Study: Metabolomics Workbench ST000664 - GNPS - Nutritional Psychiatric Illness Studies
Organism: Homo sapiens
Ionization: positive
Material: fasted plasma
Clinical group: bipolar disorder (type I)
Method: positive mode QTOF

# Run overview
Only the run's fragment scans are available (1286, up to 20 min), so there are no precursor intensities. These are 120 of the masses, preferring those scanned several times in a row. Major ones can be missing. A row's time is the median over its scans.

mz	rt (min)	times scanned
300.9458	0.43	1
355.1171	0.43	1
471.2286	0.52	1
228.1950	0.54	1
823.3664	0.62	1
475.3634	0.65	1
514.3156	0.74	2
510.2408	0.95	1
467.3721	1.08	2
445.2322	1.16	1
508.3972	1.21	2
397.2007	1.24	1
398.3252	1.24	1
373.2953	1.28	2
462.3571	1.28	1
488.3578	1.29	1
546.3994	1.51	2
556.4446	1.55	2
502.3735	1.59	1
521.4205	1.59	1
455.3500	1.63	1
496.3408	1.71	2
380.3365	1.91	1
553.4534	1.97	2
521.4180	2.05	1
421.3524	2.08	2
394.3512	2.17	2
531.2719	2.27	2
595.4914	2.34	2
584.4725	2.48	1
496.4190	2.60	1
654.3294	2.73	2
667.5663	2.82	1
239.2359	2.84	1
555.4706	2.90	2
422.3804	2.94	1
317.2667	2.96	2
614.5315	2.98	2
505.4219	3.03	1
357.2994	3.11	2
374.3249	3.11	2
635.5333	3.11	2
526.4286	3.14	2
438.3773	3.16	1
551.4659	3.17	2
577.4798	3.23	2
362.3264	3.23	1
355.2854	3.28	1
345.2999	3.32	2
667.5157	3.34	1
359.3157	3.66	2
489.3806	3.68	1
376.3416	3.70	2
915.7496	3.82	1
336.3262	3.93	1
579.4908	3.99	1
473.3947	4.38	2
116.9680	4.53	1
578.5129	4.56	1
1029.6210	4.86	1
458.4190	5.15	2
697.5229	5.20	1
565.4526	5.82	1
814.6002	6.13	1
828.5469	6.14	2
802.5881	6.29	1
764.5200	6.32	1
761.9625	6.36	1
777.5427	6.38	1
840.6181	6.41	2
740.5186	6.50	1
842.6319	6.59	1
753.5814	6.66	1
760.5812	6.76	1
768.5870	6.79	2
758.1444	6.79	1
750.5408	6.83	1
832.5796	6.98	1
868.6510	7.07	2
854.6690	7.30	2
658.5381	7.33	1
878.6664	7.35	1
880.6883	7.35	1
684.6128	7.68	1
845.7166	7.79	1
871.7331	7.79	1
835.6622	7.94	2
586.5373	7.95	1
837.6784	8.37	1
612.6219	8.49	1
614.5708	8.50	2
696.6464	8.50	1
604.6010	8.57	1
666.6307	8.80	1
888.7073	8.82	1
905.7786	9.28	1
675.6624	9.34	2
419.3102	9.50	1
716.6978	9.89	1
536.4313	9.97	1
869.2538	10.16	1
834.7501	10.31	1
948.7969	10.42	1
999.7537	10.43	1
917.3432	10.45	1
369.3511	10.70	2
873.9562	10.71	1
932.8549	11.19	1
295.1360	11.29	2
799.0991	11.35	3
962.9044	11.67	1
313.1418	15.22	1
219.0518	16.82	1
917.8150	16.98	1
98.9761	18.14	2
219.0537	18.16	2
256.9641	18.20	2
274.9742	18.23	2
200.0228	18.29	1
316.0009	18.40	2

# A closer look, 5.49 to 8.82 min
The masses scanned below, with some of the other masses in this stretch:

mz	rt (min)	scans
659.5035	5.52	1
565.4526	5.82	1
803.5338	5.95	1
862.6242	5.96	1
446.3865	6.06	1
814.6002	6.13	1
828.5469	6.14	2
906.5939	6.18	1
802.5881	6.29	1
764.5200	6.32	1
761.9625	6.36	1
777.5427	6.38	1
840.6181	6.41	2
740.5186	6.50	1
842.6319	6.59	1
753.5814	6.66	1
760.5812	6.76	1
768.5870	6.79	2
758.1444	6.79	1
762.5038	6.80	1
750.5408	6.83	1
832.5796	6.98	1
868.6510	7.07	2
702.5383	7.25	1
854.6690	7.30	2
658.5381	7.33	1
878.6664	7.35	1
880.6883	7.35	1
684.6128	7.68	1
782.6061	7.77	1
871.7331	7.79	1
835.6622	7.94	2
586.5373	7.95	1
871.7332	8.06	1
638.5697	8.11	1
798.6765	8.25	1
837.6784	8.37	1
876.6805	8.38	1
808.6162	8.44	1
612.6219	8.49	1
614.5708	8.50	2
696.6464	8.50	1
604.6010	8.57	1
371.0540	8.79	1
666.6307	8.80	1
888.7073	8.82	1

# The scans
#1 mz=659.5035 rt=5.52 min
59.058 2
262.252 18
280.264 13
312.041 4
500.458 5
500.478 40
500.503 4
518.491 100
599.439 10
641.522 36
C36H72N2O6P+; most likely C36H71N2O6P as [M+H]+. No structure assigned. Likely class: Organic phosphoric acids and derivatives.
Fragment ions: 262.252 = C18H32N+ | 280.264 = C18H34NO+ | 500.503 = C31H66NO3+ | 518.491 = C34H64NO2+

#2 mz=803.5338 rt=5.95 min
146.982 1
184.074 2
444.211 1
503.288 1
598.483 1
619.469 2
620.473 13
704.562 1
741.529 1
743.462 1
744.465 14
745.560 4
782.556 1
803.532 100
Tentative composition C44H78NNaO8P+. The selected precursor is its M+1 isotope peak.

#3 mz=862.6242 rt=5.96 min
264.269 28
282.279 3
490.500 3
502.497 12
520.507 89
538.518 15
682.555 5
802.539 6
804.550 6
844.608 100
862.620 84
C46H88NO13+ fits the precursor's mass; [M+H]+ of C46H87NO13. Structure not assigned.
Fragment ions: 264.269 = C18H34N+ | 502.497 = C34H64NO+ | 520.507 = C34H66NO2+ | 538.518 = C34H68NO3+ | 804.550 = C42H78NO13+ (loss of C4H10) | 862.620 = precursor

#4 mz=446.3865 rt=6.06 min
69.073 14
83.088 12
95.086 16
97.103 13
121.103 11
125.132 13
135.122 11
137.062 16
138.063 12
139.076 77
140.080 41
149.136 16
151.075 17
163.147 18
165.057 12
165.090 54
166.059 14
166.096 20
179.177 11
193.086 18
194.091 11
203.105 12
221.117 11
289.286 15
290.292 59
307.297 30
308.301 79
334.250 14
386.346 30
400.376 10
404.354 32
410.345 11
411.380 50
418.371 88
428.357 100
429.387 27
By mass alone: 125.132 C9H17+, 95.086 C7H11+. No confident formula. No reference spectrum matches.

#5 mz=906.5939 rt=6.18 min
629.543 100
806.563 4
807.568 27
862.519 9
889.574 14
C47H89NO13P+; most likely C47H85O13P as [M+NH4]+. No structure assigned.

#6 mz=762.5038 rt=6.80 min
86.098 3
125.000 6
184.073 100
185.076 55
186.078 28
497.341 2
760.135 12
Tentative composition C41H74NNaO8P+.

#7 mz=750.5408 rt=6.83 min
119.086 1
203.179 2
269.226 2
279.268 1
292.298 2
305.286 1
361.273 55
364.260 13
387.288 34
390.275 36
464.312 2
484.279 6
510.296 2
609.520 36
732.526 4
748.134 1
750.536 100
[M+H]+ of PE O-38:6, C43H76NO7P; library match, given at the level the spectrum supports.
Fragment ions: 119.086 = C9H11+ | 203.179 = C15H23+ | 269.226 = C20H29+ | 279.268 = C19H35O+ | 305.286 = C21H37O+ | 361.273 = C23H37O3+ | 364.260 = C18H39NO4P+ | 387.288 = C25H39O3+ | 390.275 = C20H41NO4P+ | 510.296 = C27H45NO6P+ | 750.536 = precursor

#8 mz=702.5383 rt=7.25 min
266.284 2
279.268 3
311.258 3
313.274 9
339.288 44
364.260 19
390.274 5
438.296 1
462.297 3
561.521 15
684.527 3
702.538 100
C39H76NO7P, [M+H]+: PE O-34:2 or an isomer (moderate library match).
Fragment ions: 266.284 = C18H36N+ | 311.258 = C19H35O3+ | 313.274 = C19H37O3+ | 339.288 = C21H39O3+ | 364.260 = C18H39NO4P+ | 438.296 = C21H45NO6P+ | 702.538 = precursor

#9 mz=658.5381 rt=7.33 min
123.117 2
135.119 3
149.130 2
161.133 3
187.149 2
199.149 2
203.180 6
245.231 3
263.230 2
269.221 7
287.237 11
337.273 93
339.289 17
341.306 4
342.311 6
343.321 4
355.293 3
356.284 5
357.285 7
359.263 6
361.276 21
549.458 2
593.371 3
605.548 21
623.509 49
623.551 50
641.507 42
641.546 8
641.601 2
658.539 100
Ion formula C41H72NO5+; adduct and structure open.
Fragment ions: 203.180 = C15H23+ | 287.237 = C20H31O+ | 337.273 = C21H37O3+ | 339.289 = C21H39O3+ | 341.306 = C21H41O3+ | 343.321 = C21H43O3+ | 361.276 = C23H37O3+ | 623.509 = C41H67O4+ (loss of H2O + NH3) | 658.539 = precursor

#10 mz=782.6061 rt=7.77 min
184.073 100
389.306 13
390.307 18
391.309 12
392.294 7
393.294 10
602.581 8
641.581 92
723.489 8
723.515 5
Formula only (level 4): ion C45H85NO7P+; adduct uncertain.
Fragment ions: 184.073 = C5H15NO4P+ | 389.306 = C25H41O3+ | 391.309 = C24H41NO3+•

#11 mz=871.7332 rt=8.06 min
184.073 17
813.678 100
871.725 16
Tentative composition C50H99N2O9+. Another ion of the same compound would help confirm this.
Fragment ions: 813.678 = C48H93O9+ (loss of C2H6N2)

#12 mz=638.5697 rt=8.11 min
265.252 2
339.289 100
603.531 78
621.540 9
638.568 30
C39H76NO5+; most likely C39H72O5 as [M+NH4]+. No structure assigned. This scan alone may not settle the call.
Fragment ions: 339.289 = C21H39O3+ | 638.568 = precursor

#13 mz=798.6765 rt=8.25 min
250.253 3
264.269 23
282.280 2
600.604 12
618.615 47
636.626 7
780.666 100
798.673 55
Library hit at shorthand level: HexCer 18:1;O2/23:0 | C47H91NO8 | [M+H]+. Double-bond positions are not determined.
Fragment ions: 250.253 = C17H32N+ | 264.269 = C18H34N+ | 282.280 = C18H36NO+ | 618.615 = C45H78+•

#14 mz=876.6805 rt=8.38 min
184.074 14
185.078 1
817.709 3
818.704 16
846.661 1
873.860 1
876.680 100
[M+H]+ of PC O-44:6, C52H94NO7P (rule-based lipid annotation).
Fragment ions: 184.074 = C5H15NO4P+ | 876.680 = precursor

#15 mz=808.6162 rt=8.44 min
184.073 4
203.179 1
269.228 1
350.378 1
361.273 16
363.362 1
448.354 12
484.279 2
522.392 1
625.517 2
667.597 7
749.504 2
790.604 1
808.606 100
Ion formula C47H87NO7P+; adduct and structure open.
Fragment ions: 184.073 = C5H15NO4P+ | 203.179 = C15H23+ | 350.378 = C24H48N+ | 361.273 = C23H37O3+ | 363.362 = C25H47O+ | 448.354 = C24H51NO4P+

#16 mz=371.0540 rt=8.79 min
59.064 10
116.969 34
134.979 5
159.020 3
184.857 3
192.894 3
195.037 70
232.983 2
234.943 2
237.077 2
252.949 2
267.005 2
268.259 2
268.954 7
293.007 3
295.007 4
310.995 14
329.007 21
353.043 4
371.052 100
Reads as metal adduct ion.

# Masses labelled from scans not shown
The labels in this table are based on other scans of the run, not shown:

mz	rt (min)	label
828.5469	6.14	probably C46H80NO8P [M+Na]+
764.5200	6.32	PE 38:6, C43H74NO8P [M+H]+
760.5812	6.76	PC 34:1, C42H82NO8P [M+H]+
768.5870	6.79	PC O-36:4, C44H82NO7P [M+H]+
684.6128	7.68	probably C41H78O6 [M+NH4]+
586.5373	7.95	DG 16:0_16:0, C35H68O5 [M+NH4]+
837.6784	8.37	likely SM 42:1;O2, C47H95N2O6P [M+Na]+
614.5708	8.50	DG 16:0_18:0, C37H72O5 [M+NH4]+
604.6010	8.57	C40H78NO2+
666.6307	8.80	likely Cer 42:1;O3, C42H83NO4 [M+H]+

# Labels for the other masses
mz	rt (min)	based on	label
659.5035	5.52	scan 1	probably C36H71N2O6P [M+H]+
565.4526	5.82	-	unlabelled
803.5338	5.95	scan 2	perhaps an isotope peak of C44H78NNaO8P+
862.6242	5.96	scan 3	probably C46H87NO13 [M+H]+
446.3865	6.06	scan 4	unlabelled
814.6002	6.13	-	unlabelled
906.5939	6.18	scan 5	probably C47H85O13P [M+NH4]+
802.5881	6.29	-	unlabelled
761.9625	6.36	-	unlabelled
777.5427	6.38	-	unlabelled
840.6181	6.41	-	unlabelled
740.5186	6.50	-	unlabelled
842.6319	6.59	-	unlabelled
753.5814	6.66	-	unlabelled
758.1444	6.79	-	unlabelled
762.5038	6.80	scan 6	tentatively C41H74NNaO8P+
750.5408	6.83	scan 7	putatively PE O-38:6, C43H76NO7P [M+H]+
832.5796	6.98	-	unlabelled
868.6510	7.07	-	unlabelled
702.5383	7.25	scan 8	tentatively PE O-34:2 or an isomer, C39H76NO7P [M+H]+
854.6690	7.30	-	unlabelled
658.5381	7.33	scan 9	C41H72NO5+
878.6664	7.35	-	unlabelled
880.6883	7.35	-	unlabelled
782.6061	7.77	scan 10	C45H85NO7P+
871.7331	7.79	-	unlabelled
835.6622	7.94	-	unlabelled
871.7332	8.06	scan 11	tentatively C50H99N2O9+
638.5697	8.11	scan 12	probably C39H72O5 [M+NH4]+
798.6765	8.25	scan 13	putatively HexCer 18:1;O2/23:0, C47H91NO8 [M+H]+
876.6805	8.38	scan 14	PC O-44:6, C52H94NO7P [M+H]+
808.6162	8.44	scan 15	C47H87NO7P+
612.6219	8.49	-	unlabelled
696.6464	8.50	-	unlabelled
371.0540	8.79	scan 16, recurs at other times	probably a metal adduct ion (perhaps background, or a peak's tail)
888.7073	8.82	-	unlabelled